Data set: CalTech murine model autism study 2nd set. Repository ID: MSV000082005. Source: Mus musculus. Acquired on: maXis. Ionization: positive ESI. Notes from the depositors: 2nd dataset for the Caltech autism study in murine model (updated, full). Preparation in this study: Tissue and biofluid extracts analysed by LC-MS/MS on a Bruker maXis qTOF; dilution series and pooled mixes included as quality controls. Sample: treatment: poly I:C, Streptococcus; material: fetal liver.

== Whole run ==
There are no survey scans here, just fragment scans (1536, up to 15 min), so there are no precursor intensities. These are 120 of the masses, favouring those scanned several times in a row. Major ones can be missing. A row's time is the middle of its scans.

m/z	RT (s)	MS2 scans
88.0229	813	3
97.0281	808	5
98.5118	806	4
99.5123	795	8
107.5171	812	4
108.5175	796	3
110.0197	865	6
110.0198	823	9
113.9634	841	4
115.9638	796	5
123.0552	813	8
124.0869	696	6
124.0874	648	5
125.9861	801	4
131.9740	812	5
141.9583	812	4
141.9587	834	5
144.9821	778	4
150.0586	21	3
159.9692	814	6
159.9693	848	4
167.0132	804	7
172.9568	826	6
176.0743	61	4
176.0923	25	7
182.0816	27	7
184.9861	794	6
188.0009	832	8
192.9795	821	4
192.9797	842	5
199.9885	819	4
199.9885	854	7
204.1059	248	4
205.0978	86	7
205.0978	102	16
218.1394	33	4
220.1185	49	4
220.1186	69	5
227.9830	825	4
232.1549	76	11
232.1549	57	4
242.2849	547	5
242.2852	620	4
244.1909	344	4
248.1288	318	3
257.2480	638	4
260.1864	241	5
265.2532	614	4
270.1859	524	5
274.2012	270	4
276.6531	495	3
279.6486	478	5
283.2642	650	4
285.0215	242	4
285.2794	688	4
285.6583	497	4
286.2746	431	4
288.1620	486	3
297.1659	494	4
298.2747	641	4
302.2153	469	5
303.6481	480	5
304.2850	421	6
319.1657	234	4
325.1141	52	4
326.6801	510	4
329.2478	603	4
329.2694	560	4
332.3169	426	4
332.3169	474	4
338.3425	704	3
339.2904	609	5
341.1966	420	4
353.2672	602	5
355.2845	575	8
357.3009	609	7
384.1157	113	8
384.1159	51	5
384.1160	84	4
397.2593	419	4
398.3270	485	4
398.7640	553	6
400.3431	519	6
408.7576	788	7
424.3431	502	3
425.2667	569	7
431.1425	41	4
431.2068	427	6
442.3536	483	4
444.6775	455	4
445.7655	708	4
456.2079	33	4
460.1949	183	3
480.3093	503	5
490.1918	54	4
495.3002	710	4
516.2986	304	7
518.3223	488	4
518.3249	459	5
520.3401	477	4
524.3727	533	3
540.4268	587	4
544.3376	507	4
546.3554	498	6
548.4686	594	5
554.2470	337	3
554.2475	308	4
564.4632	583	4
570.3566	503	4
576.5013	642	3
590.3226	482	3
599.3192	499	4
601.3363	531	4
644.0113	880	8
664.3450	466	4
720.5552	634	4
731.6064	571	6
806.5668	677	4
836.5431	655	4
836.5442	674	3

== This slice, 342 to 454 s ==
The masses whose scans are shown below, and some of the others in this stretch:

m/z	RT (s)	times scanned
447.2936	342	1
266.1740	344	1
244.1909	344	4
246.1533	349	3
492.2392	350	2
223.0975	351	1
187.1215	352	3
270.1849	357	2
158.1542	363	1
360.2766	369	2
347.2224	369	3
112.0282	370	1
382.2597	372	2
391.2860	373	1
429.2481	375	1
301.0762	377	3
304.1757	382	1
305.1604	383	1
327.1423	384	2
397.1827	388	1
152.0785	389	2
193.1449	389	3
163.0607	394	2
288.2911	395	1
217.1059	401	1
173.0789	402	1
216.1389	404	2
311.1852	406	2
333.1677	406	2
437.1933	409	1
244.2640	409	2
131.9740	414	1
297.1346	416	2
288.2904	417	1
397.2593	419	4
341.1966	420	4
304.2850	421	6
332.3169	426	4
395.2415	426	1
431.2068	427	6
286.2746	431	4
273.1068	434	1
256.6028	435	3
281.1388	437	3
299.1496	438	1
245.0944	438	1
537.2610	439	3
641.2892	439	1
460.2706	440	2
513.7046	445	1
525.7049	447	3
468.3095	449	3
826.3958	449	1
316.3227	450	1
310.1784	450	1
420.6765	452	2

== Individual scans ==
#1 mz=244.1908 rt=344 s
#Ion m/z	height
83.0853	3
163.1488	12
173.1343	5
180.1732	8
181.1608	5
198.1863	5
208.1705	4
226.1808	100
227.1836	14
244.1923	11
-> Ion C13H26NO3+, likely [M+H]+ of C13H25NO3; structure open. This scan alone may not settle the call.
Peaks: m/z 163.1488 C12H19+; m/z 180.1732 C12H22N+ (CH2O2 + H2O lost); m/z 208.1705 C13H22NO+ (2 H2O lost); m/z 226.1808 C13H24NO2+ (H2O lost); m/z 244.1923 C13H26NO3+ precursor

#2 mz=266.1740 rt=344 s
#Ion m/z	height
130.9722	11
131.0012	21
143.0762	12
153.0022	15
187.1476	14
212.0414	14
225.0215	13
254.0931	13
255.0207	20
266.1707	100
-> Elutes with scan 1, and together they fit one molecule, C13H25NO3, as [M+H]+ there and [M+Na]+ here. That would make the ion C13H25NNaO3+.

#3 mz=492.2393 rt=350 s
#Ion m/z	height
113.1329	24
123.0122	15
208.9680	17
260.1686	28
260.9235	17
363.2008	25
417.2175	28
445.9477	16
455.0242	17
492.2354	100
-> The ion is C21H38N3O8S+. This scan alone may not settle the call.

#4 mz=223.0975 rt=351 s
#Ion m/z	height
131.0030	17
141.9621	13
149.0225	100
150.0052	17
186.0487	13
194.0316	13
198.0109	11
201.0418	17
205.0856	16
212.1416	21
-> Ion C12H15O4+, likely [M+H]+ of C12H14O4; structure open.

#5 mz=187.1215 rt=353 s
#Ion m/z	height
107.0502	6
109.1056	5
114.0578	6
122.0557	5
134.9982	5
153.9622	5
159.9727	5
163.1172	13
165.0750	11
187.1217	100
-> Tentative composition C10H16N2Na+. Another ion of the same compound would help confirm this.

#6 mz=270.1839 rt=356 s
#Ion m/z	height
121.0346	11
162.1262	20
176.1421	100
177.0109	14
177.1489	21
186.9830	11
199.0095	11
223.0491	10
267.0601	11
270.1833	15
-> Tentative composition C18H24NO+. This scan alone may not settle the call.
Peaks: m/z 176.1421 C12H18N+ (C6H6O lost); m/z 270.1833 C18H24NO+ precursor

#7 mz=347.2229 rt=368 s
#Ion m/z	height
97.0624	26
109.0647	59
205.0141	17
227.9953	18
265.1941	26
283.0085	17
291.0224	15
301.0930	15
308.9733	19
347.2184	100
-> Tentative composition C21H31O4+. Some main peaks are unassigned, so the spectrum may be mixed.

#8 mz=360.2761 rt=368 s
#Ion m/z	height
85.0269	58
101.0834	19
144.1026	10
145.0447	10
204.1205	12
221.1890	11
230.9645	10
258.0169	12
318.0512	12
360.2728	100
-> Level 3: CAR 12:0;O | C19H37NO5 | [M+H]+. Only the carbons, unsaturation and extra oxygens of the chain are known.
Peaks: m/z 144.1026 C7H14NO2+; m/z 360.2728 C19H38NO5+ precursor

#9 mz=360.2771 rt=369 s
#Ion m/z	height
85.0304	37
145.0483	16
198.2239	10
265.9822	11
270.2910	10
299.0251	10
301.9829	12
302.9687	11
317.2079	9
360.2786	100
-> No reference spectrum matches. Formula: undetermined. Mass differences fit C6H10O5 to 198.2239.

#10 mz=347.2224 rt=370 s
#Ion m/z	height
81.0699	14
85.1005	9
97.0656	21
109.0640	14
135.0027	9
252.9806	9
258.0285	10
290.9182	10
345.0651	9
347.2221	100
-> The ion is C21H31O4+.

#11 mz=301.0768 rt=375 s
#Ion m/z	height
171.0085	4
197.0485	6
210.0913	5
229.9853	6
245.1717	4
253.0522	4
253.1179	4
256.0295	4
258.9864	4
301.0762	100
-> Tentative composition C18H15NaOP+. Another ion of the same compound would help confirm this.

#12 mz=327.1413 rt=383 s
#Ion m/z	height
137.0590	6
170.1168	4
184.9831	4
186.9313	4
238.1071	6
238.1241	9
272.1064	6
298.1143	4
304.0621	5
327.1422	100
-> Tentative composition C14H24NaO7+. Another ion of the same compound would help confirm this.

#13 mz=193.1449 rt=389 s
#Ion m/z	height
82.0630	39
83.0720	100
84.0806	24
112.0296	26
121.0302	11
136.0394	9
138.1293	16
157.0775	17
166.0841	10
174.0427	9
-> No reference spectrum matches. Formula: undetermined. Small ions: 84.0806 C5H10N+. Possible markers: 84.0806 (lysine or pipecolate immonium).

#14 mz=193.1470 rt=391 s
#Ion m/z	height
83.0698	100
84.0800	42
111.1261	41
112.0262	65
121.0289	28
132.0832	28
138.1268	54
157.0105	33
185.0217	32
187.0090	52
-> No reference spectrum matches. Formula: undetermined.

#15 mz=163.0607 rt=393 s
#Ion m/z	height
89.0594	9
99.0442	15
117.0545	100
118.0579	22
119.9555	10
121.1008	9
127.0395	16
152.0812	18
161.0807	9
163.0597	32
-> Tentative composition C6H11O5+. Another ion of the same compound would help confirm this.
Peaks: m/z 89.0594 C4H9O2+ (C2H2O3 lost); m/z 99.0442 C5H7O2+ (CH2O2 + H2O lost); m/z 117.0545 C5H9O3+ (CH2O2 lost); m/z 127.0395 C6H7O3+ (2 H2O lost); m/z 163.0597 C6H11O5+ precursor

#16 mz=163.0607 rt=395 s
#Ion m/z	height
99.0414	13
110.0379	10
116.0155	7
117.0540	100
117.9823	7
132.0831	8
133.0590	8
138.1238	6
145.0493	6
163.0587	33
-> Tentative composition C6H11O5+. Another ion of the same compound would help confirm this.
Peaks: m/z 117.0540 C5H9O3+ (CH2O2 lost); m/z 145.0493 C6H9O4+ (H2O lost); m/z 163.0587 C6H11O5+ precursor

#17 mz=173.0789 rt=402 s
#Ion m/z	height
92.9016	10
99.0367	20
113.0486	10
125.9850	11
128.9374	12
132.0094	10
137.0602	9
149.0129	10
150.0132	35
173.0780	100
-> Tentative composition C6H14NaO4+. This spectrum alone may not be enough to confirm it.

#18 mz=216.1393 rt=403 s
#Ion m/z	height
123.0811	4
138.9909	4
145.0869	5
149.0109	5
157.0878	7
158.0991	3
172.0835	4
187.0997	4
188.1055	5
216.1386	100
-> Tentative composition C14H18NO+.

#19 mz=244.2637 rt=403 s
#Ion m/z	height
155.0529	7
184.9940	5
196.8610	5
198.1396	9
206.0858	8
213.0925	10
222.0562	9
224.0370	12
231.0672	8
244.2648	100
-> Tentative composition C15H34NO+.

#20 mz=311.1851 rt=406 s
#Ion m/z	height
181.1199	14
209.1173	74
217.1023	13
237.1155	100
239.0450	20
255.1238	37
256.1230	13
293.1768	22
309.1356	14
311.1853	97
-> Tentative composition C17H27O5+. This spectrum alone may not be enough to confirm it. Some main peaks are unassigned, so the spectrum may be mixed.

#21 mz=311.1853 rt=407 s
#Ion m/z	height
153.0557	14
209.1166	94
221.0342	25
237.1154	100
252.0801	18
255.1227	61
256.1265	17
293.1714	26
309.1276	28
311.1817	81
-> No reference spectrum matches. Formula: undetermined. Mass differences fit C4H8 to 255.1227.

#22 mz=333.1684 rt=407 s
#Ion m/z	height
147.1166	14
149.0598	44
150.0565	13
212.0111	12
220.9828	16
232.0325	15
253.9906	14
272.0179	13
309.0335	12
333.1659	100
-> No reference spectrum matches. Formula: undetermined. Small ions: 147.1166 C11H15+.

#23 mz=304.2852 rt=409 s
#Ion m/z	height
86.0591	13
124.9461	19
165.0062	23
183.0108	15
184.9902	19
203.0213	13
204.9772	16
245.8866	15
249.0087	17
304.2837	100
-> Tentative composition C17H38NO3+. This scan alone may not settle the call. Some main peaks are unassigned, so the spectrum may be mixed.

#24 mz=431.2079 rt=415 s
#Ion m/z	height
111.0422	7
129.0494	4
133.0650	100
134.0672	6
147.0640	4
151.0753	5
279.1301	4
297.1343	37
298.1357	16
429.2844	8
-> Tentative composition C24H31O7+. This scan alone may not settle the call.
Peaks: m/z 133.0650 C9H9O+; m/z 151.0753 C9H11O2+; m/z 297.1343 C15H21O6+ (C9H10O lost)

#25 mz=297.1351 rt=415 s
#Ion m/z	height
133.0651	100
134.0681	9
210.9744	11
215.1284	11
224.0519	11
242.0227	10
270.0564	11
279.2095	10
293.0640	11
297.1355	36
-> Tentative composition C15H21O6+. May be an in-source fragment.
Peaks: m/z 133.0651 C9H9O+ (C6H12O5 lost); m/z 215.1284 C11H19O4+ (C4H2O2 lost); m/z 297.1355 C15H21O6+ precursor

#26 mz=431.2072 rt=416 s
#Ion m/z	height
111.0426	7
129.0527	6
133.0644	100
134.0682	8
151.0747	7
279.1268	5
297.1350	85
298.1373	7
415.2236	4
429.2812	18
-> Tentative composition C24H31O7+. This scan alone may not settle the call.

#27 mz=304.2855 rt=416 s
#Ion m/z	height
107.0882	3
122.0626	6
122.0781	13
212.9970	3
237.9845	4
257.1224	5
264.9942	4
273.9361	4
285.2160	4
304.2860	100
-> Tentative composition C17H38NO3+. This scan alone may not settle the call.

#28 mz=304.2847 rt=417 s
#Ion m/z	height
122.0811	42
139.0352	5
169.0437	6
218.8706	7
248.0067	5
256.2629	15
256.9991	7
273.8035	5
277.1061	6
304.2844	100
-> Tentative composition C17H38NO3+.

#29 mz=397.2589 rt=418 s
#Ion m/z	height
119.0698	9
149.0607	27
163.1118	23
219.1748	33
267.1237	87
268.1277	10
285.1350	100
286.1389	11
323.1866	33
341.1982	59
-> The ion is C22H37O6+.

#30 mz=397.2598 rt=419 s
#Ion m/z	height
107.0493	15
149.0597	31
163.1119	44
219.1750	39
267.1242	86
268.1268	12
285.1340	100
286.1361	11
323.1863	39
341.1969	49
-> Tentatively CC(C)(C)c1cc(CCC(=O)OCC(CO)(CO)CO)cc(C(C)(C)C)c1O or a related isomer (C22H36O6, [M+H]+). Likely class: Fatty Acyls.
Peaks: m/z 107.0493 C7H7O+; m/z 149.0597 C9H9O2+; m/z 163.1119 C11H15O+; m/z 219.1750 C15H23O+ (C7H14O5 lost); m/z 285.1340 C14H21O6+ (C8H16 lost); m/z 323.1863 C18H27O5+ (C4H10O lost); m/z 341.1969 C18H29O6+ (C4H8 lost)
Ranked candidates for C22H36O6 [M+H]+: CC(C)(C)c1cc(CCC(=O)OCC(CO)(CO)CO)cc(C(C)(C)C)c1O 45%; something else 55%

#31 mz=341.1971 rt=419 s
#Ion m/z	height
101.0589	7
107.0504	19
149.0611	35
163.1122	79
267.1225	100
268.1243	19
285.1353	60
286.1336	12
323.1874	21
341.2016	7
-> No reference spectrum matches. Formula candidates: C19H25N4O2+, score 0.56. Top candidate: [M+H]+ of C19H24N4O2. If C19H25N4O2+: fragments: 323.1874 C19H23N4O+, 285.1353 C15H17N4O2+, 267.1225 C15H15N4O+, 163.1122 C11H15O+, 101.0589 C5H9O2+.

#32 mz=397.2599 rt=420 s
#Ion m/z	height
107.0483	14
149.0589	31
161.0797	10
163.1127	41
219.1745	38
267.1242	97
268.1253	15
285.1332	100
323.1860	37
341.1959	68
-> Tentatively CC(C)(C)c1cc(CCC(=O)OCC(CO)(CO)CO)cc(C(C)(C)C)c1O or a related isomer (C22H36O6, [M+H]+). Likely class: Fatty Acyls.
Peaks: m/z 107.0483 C7H7O+; m/z 149.0589 C9H9O2+; m/z 161.0797 C7H13O4+; m/z 219.1745 C15H23O+ (C7H14O5 lost); m/z 285.1332 C14H21O6+ (C8H16 lost); m/z 323.1860 C18H27O5+ (C4H10O lost); m/z 341.1959 C18H29O6+ (C4H8 lost)
Ranked candidates for C22H36O6 [M+H]+: CC(C)(C)c1cc(CCC(=O)OCC(CO)(CO)CO)cc(C(C)(C)C)c1O 45%; something else 55%

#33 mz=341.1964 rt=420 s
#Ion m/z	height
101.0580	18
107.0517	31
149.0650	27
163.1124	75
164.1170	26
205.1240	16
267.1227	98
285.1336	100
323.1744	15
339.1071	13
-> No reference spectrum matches. Formula: undetermined. Mass differences fit C4H8 to 285.1336. Small ions: 163.1124 C11H15O+.

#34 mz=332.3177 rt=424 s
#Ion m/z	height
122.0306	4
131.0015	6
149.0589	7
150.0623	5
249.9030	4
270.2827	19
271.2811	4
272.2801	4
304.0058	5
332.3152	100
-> Tentative composition C19H42NO3+. This scan alone may not settle the call.

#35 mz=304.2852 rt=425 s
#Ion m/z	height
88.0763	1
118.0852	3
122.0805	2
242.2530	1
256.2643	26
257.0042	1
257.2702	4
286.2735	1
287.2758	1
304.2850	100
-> Tentatively N,N-bis(2-hydroxyethyl)tridecan-1-amine oxide, CCCCCCCCCCCCC[N+]([O-])(CCO)CCO or a related isomer (C17H37NO3, [M+H]+). Likely class: Organonitrogen compounds.
Peaks: m/z 118.0852 C5H12NO2+ (C12H26O lost); m/z 122.0805 C4H12NO3+ (C13H26 lost); m/z 256.2643 C16H34NO+ (CH4O2 lost); m/z 286.2735 C17H36NO2+ (H2O lost); m/z 304.2850 C17H38NO3+ precursor
Ranked candidates for C17H37NO3 [M+H]+: N,N-bis(2-hydroxyethyl)tridecan-1-amine oxide, CCCCCCCCCCCCC[N+]([O-])(CCO)CCO 40%; something else 60%

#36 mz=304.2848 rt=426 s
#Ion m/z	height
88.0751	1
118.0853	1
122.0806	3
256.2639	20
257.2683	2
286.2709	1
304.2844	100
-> Tentatively N,N-bis(2-hydroxyethyl)tridecan-1-amine oxide, CCCCCCCCCCCCC[N+]([O-])(CCO)CCO or a related isomer (C17H37NO3, [M+H]+). Likely class: Organonitrogen compounds.
Peaks: m/z 118.0853 C5H12NO2+ (C12H26O lost); m/z 122.0806 C4H12NO3+ (C13H26 lost); m/z 256.2639 C16H34NO+ (CH4O2 lost); m/z 304.2844 C17H38NO3+ precursor
Ranked candidates for C17H37NO3 [M+H]+: N,N-bis(2-hydroxyethyl)tridecan-1-amine oxide, CCCCCCCCCCCCC[N+]([O-])(CCO)CCO 40%; something else 60%

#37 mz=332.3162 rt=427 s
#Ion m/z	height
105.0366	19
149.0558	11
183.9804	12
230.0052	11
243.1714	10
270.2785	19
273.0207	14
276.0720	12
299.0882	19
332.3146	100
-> Tentative composition C19H42NO3+.

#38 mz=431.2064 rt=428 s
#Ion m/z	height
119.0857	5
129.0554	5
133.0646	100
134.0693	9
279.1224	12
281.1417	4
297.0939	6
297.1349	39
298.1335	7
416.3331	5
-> Tentative composition C24H31O7+. This scan alone may not settle the call.
Peaks: m/z 119.0857 C9H11+; m/z 129.0554 C6H9O3+; m/z 133.0646 C9H9O+; m/z 279.1224 C15H19O5+ (C9H12O2 lost)

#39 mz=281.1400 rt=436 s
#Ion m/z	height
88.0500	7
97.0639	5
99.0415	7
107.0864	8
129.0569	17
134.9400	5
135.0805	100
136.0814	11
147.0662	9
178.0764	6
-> Tentative composition C15H21O5+. This scan alone may not settle the call.
Peaks: m/z 97.0639 C6H9O+ (C9H12O4 lost); m/z 107.0864 C8H11+ (C7H10O5 lost); m/z 135.0805 C9H11O+ (C6H10O4 lost)

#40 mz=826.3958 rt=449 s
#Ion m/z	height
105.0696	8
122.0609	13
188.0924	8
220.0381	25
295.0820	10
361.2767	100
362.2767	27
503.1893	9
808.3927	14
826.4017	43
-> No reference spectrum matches. Formula: undetermined. Small ions: 122.0609 C7H8NO+, 105.0696 C8H9+.

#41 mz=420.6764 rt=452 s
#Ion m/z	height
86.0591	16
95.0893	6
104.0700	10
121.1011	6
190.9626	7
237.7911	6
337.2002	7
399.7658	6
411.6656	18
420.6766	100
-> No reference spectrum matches. Formula: undetermined. Small ions: 121.1011 C9H13+, 104.0700 C4H10NO2+, 86.0591 C4H8NO+.

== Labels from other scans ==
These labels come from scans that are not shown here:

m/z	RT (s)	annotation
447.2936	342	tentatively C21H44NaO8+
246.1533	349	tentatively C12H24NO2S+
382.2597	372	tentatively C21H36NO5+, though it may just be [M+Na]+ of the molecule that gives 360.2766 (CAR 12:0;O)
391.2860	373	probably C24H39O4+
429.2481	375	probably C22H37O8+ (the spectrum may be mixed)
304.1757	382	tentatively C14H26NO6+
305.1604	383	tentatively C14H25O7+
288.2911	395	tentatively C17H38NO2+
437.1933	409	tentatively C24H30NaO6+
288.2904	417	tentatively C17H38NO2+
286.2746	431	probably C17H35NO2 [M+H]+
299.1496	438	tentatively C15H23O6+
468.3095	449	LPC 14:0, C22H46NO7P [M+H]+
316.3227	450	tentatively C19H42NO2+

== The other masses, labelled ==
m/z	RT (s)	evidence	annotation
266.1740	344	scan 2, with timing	probably [M+Na]+ of the molecule that gives 244.1909 (C13H25NO3)
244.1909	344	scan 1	probably C13H25NO3 [M+H]+
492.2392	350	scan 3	probably C21H38N3O8S+
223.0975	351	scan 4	probably C12H14O4 [M+H]+
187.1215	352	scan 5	tentatively C10H16N2Na+
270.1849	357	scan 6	tentatively C18H24NO+
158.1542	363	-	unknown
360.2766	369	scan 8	CAR 12:0;O, C19H37NO5 [M+H]+
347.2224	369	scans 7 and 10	tentatively C21H31O4+ (the spectrum may be mixed)
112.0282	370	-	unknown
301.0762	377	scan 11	tentatively C18H15NaOP+
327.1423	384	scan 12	tentatively C14H24NaO7+
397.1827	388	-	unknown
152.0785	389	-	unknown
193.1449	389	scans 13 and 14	unknown
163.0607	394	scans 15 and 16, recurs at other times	tentatively C6H11O5+ (perhaps background, or a peak's tail)
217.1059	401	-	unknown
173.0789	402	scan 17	tentatively C6H14NaO4+
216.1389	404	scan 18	tentatively C14H18NO+
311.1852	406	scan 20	tentatively C17H27O5+ (the spectrum may be mixed)
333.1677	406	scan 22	unknown
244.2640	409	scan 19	tentatively C15H34NO+
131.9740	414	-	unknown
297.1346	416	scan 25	tentatively C15H21O6+
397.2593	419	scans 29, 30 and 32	tentatively CC(C)(C)c1cc(CCC(=O)OCC(CO)(CO)CO)cc(C(C)(C)C)c1O or an isomer, C22H36O6 [M+H]+, usually a lab contaminant
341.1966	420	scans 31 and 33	unknown
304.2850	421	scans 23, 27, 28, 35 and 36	tentatively N,N-bis(2-hydroxyethyl)tridecan-1-amine oxide or an isomer, C17H37NO3 [M+H]+, usually a lab contaminant
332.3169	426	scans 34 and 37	tentatively C19H42NO3+
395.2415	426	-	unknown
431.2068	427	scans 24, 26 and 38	tentatively C24H31O7+
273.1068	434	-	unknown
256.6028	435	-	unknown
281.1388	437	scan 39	tentatively C15H21O5+
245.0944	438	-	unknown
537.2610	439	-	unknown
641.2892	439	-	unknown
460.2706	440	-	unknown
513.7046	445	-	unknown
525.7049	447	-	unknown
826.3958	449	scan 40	unknown
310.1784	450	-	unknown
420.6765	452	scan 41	unknown

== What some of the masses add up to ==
- At 344 s, 2 masses probably come from one molecule, C13H25NO3: 244.1909 [M+H]+ and 266.1740 [M+Na]+.